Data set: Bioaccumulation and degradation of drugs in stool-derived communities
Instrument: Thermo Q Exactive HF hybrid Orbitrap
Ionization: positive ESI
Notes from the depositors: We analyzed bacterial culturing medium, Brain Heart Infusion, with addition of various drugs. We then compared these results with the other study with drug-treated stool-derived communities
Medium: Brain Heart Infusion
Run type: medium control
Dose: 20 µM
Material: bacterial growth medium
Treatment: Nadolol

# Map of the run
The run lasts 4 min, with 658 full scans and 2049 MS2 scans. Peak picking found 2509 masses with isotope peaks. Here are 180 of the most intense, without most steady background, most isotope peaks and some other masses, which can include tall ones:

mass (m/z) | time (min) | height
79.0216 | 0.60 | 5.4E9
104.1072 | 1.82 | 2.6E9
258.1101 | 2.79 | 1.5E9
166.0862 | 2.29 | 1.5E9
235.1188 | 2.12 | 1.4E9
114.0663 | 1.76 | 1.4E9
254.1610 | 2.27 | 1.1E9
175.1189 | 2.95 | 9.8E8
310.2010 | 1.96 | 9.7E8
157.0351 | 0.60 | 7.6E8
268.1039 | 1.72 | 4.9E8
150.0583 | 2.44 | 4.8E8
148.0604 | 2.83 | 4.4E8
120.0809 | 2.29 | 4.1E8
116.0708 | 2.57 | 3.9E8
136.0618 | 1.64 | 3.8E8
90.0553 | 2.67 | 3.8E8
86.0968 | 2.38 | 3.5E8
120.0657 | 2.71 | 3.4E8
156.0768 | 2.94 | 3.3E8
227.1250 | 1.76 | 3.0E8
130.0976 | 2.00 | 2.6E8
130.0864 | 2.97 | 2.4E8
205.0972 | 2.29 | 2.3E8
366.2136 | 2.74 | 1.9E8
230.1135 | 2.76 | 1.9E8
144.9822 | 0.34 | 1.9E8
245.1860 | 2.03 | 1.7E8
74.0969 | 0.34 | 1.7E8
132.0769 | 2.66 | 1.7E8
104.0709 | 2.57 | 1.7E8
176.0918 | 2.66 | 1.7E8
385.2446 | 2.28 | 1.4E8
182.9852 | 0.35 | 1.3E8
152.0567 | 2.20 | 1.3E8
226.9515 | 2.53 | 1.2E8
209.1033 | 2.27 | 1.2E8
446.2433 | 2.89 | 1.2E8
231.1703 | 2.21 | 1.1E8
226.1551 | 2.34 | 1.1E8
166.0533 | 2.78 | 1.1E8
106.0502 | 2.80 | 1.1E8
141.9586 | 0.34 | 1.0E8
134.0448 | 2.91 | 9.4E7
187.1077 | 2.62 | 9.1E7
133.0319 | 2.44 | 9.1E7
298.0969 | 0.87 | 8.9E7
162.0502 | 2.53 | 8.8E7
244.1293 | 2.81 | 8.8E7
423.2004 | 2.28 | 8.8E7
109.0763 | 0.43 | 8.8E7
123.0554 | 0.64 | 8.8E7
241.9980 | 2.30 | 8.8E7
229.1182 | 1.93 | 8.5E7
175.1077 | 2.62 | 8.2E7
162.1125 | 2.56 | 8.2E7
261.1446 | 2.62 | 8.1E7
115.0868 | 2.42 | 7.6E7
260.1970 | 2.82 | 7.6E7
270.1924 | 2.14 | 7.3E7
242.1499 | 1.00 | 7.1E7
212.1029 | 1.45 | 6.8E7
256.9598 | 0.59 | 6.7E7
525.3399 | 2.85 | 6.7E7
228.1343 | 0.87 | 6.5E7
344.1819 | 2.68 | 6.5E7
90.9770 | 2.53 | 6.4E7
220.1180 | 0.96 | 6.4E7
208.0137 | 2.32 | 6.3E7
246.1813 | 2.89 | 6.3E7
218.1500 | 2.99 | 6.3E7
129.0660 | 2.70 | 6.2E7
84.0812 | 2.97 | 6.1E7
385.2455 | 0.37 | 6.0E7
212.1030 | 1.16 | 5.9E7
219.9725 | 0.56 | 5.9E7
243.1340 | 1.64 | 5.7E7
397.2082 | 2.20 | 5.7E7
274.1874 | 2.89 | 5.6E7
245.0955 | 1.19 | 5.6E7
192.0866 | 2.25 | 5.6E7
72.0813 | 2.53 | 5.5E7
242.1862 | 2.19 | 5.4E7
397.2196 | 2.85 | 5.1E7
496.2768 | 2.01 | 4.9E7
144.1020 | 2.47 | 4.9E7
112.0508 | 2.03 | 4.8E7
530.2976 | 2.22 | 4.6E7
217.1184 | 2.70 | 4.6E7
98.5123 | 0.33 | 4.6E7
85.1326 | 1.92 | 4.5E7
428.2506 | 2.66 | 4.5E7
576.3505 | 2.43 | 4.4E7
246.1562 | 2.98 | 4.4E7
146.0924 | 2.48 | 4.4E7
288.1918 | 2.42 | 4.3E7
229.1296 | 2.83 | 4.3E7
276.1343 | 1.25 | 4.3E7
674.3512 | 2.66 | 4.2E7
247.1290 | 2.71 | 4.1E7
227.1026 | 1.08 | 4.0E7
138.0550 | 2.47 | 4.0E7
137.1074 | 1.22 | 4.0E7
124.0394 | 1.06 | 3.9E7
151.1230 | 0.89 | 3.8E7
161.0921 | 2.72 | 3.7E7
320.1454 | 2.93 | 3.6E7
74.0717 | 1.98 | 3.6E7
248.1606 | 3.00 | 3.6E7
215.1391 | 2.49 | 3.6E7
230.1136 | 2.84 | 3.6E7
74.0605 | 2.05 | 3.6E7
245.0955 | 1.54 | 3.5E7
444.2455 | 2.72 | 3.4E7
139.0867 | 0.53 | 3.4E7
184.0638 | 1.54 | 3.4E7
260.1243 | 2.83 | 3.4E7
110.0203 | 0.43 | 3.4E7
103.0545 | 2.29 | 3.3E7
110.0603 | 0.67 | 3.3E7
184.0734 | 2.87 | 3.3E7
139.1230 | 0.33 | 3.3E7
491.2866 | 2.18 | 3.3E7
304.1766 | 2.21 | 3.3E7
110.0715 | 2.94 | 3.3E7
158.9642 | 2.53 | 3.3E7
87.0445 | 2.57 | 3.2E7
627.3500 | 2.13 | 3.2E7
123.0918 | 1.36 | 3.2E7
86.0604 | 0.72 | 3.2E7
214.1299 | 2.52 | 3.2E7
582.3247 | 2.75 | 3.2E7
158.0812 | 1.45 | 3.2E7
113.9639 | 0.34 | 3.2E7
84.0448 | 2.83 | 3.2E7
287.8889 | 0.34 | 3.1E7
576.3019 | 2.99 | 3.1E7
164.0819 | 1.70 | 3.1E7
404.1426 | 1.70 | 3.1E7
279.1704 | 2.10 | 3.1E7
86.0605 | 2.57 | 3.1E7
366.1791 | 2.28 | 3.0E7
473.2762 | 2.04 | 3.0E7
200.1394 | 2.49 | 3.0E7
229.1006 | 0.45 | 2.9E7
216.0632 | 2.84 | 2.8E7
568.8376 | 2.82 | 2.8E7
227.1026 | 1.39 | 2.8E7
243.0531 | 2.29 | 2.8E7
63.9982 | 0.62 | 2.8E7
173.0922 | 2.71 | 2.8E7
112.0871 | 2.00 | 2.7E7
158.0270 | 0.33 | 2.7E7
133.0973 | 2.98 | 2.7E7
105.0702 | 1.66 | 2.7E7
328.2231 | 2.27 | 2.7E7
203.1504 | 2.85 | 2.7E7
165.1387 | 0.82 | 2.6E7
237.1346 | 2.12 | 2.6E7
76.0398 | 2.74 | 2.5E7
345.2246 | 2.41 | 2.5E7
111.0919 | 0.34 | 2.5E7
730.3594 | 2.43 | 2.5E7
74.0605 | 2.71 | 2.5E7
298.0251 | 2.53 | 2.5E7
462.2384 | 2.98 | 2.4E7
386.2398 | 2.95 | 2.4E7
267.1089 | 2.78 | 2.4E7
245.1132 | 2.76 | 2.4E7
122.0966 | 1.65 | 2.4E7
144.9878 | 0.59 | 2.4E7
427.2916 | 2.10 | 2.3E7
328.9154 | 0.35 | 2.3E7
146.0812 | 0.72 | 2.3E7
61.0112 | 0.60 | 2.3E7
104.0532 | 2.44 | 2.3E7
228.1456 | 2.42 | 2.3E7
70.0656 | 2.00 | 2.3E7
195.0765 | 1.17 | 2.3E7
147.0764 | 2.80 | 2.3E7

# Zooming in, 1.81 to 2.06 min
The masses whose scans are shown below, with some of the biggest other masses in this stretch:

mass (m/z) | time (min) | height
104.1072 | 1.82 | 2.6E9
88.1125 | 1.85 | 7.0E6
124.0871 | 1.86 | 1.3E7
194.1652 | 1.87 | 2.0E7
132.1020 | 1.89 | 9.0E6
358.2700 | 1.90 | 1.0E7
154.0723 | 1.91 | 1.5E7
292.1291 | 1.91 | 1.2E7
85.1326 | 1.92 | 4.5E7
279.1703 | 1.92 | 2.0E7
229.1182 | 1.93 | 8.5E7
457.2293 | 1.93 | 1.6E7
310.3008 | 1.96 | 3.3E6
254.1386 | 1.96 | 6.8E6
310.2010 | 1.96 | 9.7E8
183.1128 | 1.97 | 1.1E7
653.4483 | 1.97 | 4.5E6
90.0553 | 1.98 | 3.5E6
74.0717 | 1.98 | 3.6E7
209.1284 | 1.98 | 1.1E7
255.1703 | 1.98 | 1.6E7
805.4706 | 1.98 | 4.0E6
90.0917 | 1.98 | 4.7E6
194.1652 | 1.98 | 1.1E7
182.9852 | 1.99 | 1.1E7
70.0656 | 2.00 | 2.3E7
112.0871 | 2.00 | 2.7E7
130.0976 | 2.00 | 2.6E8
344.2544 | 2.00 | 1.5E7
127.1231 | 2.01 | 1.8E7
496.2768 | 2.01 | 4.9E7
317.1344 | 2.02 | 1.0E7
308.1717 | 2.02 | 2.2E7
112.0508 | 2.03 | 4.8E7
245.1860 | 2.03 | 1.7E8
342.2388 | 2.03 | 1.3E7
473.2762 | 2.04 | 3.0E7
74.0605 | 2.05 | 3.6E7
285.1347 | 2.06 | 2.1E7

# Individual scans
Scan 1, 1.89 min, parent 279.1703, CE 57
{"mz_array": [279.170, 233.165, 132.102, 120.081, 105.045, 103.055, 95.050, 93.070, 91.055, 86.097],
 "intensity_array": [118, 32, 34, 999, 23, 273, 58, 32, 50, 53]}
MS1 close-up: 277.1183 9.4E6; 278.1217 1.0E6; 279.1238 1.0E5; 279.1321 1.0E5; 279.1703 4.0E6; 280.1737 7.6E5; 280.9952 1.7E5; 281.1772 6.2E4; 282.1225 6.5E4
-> [M+H]+ of C15H22N2O3; a weak lead is 2-[[(2S)-2-amino-3-phenylpropanoyl]amino]hexanoic acid, CCCCC(NC(=O)C(N)Cc1ccccc1)C(=O)O or something close to it. Class: Carboxylic acids and derivatives.
Assigned peaks: 279.170: C15H23N2O3+ (precursor) | 120.081: C8H10N+ | 103.055: C8H7+ | 95.050: C6H7O+ | 91.055: C7H7+ | 86.097: C5H12N+

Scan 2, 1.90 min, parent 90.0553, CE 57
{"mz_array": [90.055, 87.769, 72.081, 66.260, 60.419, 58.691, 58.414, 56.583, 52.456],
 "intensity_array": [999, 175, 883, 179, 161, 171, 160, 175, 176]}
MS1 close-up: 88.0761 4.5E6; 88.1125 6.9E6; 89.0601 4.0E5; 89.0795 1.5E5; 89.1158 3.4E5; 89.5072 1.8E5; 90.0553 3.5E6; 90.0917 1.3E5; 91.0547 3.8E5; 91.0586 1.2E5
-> The ion is C3H8NO2+. This scan alone may not settle the call. Some main peaks are unassigned, so the spectrum may be mixed.

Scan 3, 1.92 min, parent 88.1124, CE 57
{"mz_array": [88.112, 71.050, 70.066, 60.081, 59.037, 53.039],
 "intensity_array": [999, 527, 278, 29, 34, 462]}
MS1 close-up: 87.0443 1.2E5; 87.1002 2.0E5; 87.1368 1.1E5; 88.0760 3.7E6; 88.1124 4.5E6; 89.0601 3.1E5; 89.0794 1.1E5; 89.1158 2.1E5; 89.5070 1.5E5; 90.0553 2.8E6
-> Ion formula probably C5H14N+. This scan alone may not settle the call.

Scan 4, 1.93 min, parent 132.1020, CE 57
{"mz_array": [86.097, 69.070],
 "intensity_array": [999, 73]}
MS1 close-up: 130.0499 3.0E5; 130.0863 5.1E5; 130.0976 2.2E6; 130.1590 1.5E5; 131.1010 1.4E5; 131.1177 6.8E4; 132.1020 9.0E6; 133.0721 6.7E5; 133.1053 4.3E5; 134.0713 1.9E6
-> [M+H]+ of C6H13NO2; a weak lead is Isoleucine, CCC(C)C(N)C(=O)O or something close to it. Class: Carboxylic acids and derivatives.
Assigned peaks: 86.097: C5H12N+ loss of CH2O2 | 69.070: C5H9+ loss of CH5NO2

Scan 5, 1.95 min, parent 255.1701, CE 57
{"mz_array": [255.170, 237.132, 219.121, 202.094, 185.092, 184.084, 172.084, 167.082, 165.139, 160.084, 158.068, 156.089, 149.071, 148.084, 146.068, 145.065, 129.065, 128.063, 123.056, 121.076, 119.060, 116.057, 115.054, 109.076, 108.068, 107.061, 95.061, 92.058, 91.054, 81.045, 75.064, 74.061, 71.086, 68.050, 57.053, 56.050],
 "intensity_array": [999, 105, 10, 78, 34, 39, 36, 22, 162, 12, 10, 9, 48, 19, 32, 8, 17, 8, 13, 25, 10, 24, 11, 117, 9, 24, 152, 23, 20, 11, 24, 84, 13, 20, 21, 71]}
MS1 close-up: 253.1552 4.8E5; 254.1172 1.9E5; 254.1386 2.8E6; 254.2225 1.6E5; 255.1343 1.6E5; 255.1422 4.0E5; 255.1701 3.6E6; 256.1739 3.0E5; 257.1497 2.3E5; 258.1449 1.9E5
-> Ion formula probably C13H23N2O3+. This scan alone may not settle the call.
Assigned peaks: 255.170: C13H23N2O3+ (precursor) | 185.092: C8H13N2O3+ loss of C5H10 | 167.082: C8H11N2O2+ loss of C5H12O | 165.139: C10H17N2+ loss of C3H6O3 | 145.065: C10H9O+ | 129.065: C5H9N2O2+ | 123.056: C6H7N2O+ | 121.076: C7H9N2+ | 119.060: C7H7N2+ | 115.054: C9H7+ | 109.076: C6H9N2+ | 107.061: C6H7N2+ | 95.061: C5H7N2+ | 91.054: C7H7+ | 81.045: C4H5N2+ | 74.061: C3H8NO+ | 71.086: C5H11+ | 68.050: C4H6N+ | 56.050: C3H6N+

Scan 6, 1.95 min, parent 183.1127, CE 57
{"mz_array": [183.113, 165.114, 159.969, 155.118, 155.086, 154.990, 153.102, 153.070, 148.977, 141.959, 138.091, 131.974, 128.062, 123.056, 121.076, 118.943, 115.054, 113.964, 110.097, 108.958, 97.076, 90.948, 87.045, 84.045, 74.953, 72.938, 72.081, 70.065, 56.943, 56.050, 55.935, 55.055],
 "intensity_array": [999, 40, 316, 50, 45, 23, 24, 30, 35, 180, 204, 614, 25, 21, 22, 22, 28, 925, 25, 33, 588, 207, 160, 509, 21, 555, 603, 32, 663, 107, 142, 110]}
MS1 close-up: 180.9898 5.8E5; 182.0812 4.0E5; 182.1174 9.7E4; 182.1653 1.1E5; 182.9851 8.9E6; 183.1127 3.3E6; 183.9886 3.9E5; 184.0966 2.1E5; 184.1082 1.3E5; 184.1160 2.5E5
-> The ion is C9H15N2O2+. This scan alone may not settle the call. Some main peaks are unassigned, so the spectrum may be mixed. The spectrum may be mixed.

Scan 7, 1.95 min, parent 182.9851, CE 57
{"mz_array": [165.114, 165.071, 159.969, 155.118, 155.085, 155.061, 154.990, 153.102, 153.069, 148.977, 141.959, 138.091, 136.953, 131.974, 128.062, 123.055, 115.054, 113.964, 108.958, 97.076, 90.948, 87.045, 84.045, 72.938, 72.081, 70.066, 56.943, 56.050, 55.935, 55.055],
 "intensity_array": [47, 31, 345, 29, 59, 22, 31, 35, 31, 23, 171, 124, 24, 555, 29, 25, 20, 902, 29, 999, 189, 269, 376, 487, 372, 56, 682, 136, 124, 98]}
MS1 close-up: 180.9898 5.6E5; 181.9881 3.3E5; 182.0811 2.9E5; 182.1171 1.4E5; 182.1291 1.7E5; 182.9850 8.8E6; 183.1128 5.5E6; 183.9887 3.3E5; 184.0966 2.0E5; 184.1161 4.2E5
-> Reads as inorganic or metal-containing ion.

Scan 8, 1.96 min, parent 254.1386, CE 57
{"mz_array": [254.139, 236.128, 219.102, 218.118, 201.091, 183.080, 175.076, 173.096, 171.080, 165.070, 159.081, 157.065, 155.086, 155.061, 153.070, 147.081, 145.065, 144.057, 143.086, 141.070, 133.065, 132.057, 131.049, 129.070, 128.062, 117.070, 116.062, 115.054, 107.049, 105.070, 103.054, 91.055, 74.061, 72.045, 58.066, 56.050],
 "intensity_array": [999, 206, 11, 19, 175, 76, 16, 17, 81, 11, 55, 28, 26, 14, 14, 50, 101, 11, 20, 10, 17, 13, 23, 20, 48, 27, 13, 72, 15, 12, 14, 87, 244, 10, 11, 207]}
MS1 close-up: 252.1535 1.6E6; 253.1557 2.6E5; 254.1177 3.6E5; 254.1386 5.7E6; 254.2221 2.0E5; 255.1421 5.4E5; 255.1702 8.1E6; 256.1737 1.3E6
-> The ion is C13H20NO4+.
Assigned peaks: 254.139: C13H20NO4+ (precursor) | 236.128: C13H18NO3+ loss of H2O | 219.102: C13H15O3+ loss of H2O + NH3 | 218.118: C13H16NO2+ loss of 2 H2O | 201.091: C13H13O2+ loss of 2 H2O + NH3 | 183.080: C13H11O+ | 175.076: C11H11O2+ | 173.096: C12H13O+ | 171.080: C12H11O+ | 165.070: C13H9+ | 159.081: C11H11O+ | 157.065: C11H9O+ | 155.086: C12H11+ | 153.070: C12H9+ | 147.081: C10H11O+ | 145.065: C10H9O+ | 143.086: C11H11+ | 141.070: C11H9+ | 133.065: C9H9O+ | 131.049: C9H7O+ | 129.070: C10H9+ | 128.062: C10H8+• | 117.070: C9H9+ | 115.054: C9H7+ | 107.049: C7H7O+ | 105.070: C8H9+ | 103.054: C8H7+ | 91.055: C7H7+ | 74.061: C3H8NO+ | 58.066: C3H8N+ | 56.050: C3H6N+

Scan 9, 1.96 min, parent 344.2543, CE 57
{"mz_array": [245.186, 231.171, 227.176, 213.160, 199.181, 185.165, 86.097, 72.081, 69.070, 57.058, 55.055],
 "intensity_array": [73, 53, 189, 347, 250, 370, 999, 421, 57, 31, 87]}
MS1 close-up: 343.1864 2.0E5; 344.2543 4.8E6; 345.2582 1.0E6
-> C17H34N3O4+; most likely C17H33N3O4 as [M+H]+. No structure assigned. Class: Polypeptides.
Ranked candidates for C17H33N3O4 [M+H]+: Val-Ile-Ile, CCC(C)C(NC(=O)C(NC(=O)C(N)C(C)C)C(C)CC)C(=O)O: 6% | Val-Ile-Leu, CCC(C)C(NC(=O)C(N)C(C)C)C(=O)NC(CC(C)C)C(=O)O: 4% | Val-Leu-Ile, CCC(C)C(NC(=O)C(CC(C)C)NC(=O)C(N)C(C)C)C(=O)O: 3% | not listed: 87%
Assigned peaks: 245.186: C12H25N2O3+ loss of C5H9NO | 231.171: C11H23N2O3+ | 227.176: C12H23N2O2+ | 213.160: C11H21N2O2+ | 199.181: C11H23N2O+ | 185.165: C10H21N2O+ | 86.097: C5H12N+ | 72.081: C4H10N+ | 69.070: C5H9+ | 55.055: C4H7+

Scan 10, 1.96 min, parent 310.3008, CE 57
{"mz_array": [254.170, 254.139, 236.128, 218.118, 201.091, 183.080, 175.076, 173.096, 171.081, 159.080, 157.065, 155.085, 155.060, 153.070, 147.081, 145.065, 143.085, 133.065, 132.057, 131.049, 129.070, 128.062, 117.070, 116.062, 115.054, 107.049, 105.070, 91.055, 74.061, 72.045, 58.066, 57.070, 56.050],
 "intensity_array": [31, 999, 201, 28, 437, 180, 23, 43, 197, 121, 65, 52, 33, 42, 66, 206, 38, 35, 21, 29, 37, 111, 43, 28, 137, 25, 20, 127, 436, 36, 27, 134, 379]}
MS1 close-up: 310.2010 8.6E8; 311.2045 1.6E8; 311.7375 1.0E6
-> Small ions: 91.055 C7H7+, 74.061 C3H8NO+, 57.070 C4H9+, 56.050 C3H6N+. No confident formula. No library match. The spectrum may be mixed.

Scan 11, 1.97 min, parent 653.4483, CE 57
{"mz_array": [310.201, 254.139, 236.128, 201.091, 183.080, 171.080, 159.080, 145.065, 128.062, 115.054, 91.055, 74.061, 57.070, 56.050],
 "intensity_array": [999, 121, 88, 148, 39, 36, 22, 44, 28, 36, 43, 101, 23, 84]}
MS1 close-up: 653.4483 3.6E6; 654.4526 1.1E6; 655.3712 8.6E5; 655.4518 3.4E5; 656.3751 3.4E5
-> Small ions: 74.061 C3H8NO+, 56.050 C3H6N+. Candidate ion formulas, none certain: C34H61N4O8+, score 0.48. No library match.

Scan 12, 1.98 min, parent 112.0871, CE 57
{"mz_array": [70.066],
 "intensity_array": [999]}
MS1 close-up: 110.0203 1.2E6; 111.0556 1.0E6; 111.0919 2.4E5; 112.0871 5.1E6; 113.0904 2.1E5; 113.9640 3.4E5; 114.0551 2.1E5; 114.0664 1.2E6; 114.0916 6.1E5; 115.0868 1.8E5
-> C5H10N3+; most likely C5H9N3 as [M+H]+. No structure assigned.
Ranked candidates for C5H9N3 [M+H]+: 2,5-dihydropyrrole-1-carboximidamide, N=C(N)N1CC=CC1: 30% | pyrrolidin-2-ylcyanamide, N#CNC1CCCN1: 17% | not listed: 53%
Assigned peaks: 70.066: C4H8N+ loss of CH2N2

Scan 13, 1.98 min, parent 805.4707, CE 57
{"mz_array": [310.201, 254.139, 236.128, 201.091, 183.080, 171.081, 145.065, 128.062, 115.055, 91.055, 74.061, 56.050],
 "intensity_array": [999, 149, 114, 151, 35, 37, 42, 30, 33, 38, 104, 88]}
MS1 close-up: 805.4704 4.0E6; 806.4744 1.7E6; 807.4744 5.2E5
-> Small ions: 74.061 C3H8NO+, 56.050 C3H6N+. No confident formula. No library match.

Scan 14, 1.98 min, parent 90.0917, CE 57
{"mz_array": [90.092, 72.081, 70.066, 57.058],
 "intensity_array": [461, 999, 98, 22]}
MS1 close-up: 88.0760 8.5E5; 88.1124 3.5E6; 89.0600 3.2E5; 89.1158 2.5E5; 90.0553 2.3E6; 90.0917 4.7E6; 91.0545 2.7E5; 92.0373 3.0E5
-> Tentatively Dimethylethanolamine, CN(C)CCO (C4H11NO, [M+H]+). Class: Organonitrogen compounds.
Ranked candidates for C4H11NO [M+H]+: Dimethylethanolamine, CN(C)CCO: 62% | not listed: 38%
Assigned peaks: 90.092: C4H12NO+ (precursor) | 72.081: C4H10N+ loss of H2O

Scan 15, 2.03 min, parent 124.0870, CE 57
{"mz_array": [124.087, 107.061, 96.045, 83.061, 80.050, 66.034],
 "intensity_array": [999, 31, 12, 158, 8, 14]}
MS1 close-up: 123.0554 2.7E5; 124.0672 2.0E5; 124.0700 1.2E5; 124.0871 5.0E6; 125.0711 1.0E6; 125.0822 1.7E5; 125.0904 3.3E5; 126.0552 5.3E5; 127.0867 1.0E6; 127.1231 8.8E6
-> The ion is C6H10N3+.
Assigned peaks: 124.087: C6H10N3+ (precursor) | 107.061: C6H7N2+ loss of NH3 | 83.061: C4H7N2+ loss of C2H3N | 80.050: C5H6N+ loss of CH4N2 | 66.034: C4H4N+ loss of C2H6N2

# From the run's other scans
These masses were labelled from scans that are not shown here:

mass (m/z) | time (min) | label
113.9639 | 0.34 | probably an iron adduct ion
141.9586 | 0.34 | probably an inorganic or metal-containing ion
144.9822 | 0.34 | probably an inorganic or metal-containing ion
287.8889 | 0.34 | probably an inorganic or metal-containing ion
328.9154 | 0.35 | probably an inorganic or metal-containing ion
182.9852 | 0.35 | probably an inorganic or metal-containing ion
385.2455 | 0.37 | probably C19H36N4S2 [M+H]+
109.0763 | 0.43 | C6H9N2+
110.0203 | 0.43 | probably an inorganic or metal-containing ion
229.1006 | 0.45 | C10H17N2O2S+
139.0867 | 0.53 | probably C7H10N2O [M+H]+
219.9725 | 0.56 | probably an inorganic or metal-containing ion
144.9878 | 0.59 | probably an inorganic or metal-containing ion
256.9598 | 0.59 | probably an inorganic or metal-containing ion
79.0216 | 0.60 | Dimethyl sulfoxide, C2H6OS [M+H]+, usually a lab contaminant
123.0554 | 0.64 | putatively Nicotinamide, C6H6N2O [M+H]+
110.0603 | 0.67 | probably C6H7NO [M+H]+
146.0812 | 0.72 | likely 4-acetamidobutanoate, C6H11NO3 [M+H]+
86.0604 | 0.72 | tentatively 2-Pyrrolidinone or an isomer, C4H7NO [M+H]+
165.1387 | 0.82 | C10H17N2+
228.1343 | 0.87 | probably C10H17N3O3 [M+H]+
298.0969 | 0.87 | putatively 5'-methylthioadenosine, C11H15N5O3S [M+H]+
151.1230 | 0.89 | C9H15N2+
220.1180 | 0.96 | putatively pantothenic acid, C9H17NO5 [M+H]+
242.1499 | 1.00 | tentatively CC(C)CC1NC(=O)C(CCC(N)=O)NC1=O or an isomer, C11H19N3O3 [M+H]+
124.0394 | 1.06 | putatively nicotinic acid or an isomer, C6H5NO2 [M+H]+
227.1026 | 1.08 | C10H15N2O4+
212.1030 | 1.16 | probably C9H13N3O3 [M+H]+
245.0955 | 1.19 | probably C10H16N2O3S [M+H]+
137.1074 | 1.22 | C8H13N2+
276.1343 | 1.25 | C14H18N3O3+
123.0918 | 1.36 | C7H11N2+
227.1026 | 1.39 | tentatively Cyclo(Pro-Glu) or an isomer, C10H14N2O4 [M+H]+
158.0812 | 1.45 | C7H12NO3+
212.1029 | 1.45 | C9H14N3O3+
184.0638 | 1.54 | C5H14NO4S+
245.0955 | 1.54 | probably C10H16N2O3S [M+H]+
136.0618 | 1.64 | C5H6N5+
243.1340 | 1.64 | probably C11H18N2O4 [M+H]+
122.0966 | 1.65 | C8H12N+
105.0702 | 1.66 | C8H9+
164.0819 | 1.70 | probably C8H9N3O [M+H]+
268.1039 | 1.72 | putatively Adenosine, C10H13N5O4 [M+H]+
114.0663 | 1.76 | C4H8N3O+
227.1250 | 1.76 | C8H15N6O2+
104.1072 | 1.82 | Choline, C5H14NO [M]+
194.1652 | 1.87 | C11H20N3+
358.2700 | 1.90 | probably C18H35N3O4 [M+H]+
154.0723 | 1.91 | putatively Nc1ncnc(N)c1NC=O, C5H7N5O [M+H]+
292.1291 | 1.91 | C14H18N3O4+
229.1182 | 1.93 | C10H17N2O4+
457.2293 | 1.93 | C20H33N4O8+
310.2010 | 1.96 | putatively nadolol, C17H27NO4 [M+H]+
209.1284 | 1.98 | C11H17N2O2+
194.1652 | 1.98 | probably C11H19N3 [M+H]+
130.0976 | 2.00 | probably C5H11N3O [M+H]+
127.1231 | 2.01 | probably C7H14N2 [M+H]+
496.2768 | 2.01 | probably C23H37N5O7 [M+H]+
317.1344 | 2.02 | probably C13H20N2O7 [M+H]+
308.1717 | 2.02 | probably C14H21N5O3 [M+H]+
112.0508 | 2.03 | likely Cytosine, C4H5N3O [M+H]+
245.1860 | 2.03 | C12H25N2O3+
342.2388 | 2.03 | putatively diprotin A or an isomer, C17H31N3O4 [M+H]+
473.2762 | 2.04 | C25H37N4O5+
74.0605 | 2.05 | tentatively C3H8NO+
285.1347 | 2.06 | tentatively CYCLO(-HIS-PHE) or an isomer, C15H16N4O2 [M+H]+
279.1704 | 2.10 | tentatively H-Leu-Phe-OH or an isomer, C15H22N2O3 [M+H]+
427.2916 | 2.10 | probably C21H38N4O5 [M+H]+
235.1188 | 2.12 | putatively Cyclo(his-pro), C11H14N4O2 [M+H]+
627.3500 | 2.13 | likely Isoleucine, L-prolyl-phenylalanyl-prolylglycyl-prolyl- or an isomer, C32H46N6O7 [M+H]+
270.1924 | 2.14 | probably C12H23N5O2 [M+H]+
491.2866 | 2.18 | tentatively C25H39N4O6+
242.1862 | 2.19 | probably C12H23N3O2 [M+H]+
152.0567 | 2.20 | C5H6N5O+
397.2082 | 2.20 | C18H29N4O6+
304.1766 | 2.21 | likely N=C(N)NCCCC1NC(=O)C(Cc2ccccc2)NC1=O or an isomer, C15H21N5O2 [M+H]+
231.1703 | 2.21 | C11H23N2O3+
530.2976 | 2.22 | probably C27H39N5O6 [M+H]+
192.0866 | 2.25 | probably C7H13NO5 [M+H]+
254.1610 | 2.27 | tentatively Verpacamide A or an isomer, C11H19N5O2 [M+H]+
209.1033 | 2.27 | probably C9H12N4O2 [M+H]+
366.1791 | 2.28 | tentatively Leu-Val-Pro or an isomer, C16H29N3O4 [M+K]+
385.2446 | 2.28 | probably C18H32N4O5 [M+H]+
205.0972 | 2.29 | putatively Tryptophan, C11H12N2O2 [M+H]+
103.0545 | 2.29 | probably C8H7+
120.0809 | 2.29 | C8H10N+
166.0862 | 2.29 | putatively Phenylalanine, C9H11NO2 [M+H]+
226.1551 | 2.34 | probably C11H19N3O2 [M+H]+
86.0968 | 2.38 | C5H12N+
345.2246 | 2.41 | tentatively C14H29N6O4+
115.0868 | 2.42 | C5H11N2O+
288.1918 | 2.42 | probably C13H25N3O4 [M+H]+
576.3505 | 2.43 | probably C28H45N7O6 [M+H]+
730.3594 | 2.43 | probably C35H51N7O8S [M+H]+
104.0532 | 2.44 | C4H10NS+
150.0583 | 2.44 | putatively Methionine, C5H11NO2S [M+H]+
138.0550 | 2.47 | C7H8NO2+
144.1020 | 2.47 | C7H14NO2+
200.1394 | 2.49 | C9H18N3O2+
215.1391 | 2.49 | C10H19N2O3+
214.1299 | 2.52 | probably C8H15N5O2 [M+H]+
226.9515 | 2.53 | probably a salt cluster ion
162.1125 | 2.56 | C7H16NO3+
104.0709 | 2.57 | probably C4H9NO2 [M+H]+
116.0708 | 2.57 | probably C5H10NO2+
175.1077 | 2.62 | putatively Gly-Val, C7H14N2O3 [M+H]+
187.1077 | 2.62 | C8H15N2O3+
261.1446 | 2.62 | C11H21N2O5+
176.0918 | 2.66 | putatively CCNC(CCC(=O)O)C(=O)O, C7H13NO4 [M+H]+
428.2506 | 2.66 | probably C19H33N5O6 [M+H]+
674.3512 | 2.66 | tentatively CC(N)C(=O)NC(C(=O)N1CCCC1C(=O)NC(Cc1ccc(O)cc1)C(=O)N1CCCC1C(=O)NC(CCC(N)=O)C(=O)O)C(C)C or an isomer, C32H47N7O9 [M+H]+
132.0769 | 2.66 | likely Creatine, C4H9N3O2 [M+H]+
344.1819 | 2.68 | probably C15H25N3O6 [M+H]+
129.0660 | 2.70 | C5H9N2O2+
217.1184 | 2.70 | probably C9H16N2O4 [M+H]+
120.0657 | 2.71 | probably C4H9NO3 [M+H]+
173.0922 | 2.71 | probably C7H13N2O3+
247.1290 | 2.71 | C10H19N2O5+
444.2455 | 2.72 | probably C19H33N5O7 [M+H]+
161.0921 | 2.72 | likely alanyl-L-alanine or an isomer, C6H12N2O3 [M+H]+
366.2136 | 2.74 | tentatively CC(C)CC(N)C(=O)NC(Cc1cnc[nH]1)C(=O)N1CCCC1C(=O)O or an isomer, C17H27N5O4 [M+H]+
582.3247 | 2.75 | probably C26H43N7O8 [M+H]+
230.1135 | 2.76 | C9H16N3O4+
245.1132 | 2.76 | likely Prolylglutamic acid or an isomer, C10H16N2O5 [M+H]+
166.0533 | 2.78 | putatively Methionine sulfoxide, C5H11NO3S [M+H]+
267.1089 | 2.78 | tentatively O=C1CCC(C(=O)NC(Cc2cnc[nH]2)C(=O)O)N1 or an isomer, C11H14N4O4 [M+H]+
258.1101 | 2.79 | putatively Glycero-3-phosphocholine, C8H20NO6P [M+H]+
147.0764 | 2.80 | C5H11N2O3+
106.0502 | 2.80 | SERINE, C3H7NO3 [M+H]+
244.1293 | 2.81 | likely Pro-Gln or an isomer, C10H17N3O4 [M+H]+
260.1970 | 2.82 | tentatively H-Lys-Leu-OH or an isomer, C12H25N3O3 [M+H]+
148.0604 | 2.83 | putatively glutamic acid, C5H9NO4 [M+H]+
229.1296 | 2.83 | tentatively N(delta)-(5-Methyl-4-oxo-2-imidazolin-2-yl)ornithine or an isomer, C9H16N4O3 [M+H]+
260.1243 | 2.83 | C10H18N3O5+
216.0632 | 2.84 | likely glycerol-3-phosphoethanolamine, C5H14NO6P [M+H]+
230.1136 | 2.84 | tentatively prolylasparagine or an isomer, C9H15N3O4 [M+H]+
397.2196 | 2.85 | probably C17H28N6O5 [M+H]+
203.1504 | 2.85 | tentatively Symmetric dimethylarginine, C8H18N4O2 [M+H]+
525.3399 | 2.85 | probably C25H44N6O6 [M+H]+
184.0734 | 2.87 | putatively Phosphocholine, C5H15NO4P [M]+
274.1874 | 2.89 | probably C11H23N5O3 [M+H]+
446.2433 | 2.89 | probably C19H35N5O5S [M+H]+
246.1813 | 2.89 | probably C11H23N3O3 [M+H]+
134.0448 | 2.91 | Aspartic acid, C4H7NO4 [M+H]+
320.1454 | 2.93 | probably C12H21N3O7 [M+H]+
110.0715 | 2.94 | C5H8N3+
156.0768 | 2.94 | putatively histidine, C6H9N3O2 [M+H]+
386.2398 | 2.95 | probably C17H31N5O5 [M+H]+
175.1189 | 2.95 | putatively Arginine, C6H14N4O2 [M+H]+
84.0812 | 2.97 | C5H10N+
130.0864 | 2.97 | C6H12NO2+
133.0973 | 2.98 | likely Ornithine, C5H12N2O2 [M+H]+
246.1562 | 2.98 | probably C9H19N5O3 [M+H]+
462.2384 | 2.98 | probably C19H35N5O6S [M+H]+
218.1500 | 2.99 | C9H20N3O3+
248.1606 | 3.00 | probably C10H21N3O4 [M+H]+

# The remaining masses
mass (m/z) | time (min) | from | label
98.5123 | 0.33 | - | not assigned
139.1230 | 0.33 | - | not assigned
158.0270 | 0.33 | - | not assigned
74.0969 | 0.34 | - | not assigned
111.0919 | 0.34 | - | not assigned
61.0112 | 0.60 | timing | probably [M+H-H2O]+ of the molecule that gives 79.0216 (Dimethyl sulfoxide), usually a lab contaminant
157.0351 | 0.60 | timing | probably [2M+H]+ of the molecule that gives 79.0216 (Dimethyl sulfoxide), usually a lab contaminant
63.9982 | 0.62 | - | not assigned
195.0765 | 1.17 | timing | probably [M+H-NH3]+ of the molecule that gives 212.1030 (C9H13N3O3)
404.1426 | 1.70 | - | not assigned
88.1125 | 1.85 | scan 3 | tentatively C5H14N+
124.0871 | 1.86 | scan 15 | C6H10N3+
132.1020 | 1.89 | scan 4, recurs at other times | tentatively Isoleucine or an isomer, C6H13NO2 [M+H]+ (perhaps background, or a peak's tail)
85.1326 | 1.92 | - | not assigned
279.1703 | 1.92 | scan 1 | tentatively 2-[[(2S)-2-amino-3-phenylpropanoyl]amino]hexanoic acid or an isomer, C15H22N2O3 [M+H]+
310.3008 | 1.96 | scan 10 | not assigned
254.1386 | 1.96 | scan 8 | C13H20NO4+
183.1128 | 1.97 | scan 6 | probably C9H15N2O2+ (the spectrum may be mixed)
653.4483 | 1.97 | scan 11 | not assigned
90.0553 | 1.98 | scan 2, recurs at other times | probably C3H8NO2+ (the spectrum may be mixed) (perhaps background, or a peak's tail)
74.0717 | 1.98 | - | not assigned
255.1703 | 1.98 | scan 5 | tentatively C13H23N2O3+
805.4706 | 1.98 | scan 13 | not assigned
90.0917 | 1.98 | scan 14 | tentatively Dimethylethanolamine, C4H11NO [M+H]+
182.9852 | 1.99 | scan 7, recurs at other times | probably an inorganic or metal-containing ion (perhaps background, or a peak's tail)
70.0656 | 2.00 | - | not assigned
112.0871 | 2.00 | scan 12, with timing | probably [M+H-H2O]+ of the molecule that gives 130.0976 (C5H11N3O)
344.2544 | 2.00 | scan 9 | probably C17H33N3O4 [M+H]+
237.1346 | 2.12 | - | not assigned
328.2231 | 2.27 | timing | probably [M+H]+ of the molecule that gives 366.1791 (tentatively Leu-Val-Pro or an isomer)
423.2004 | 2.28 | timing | probably [M+K]+ of the molecule that gives 385.2446 (C18H32N4O5)
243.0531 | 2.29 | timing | probably [M+K]+ of the molecule that gives 205.0972 (putatively Tryptophan)
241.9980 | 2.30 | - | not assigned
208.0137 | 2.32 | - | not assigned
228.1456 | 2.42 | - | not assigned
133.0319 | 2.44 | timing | probably [M+H-NH3]+ of the molecule that gives 150.0583 (putatively Methionine)
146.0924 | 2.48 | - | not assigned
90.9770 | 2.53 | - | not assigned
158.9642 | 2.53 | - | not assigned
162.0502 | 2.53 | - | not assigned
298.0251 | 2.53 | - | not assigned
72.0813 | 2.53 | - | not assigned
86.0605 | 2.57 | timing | probably [M+H-H2O]+ of the molecule that gives 104.0709 (C4H9NO2)
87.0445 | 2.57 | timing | probably [M+H-NH3]+ of the molecule that gives 104.0709 (C4H9NO2)
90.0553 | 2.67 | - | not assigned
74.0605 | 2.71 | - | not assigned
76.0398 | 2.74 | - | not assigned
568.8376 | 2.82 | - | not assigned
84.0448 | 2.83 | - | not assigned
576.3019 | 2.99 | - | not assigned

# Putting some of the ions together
- At 0.60 min, 3 masses probably come from one molecule, Dimethyl sulfoxide (C2H6OS), usually a lab contaminant: 79.0216 [M+H]+, 61.0112 [M+H-H2O]+ and 157.0351 [2M+H]+.
- At 1.16 min, 2 masses probably come from one molecule, C9H13N3O3: 212.1030 [M+H]+ and 195.0765 [M+H-NH3]+.
- At 2.00 min, 2 masses probably come from one molecule, C5H11N3O: 130.0976 [M+H]+ and 112.0871 [M+H-H2O]+.
- At 2.28 min, 2 masses probably come from one molecule, tentatively Leu-Val-Pro or an isomer (C16H29N3O4): 366.1791 [M+K]+ and 328.2231 [M+H]+.
- At 2.28 min, 2 masses probably come from one molecule, C18H32N4O5: 385.2446 [M+H]+ and 423.2004 [M+K]+.
- At 2.29 min, 2 masses probably come from one molecule, putatively Tryptophan (C11H12N2O2): 205.0972 [M+H]+ and 243.0531 [M+K]+.
- At 2.44 min, 2 masses probably come from one molecule, putatively Methionine (C5H11NO2S): 150.0583 [M+H]+ and 133.0319 [M+H-NH3]+.
- At 2.57 min, 3 masses probably come from one molecule, C4H9NO2: 104.0709 [M+H]+, 86.0605 [M+H-H2O]+ and 87.0445 [M+H-NH3]+.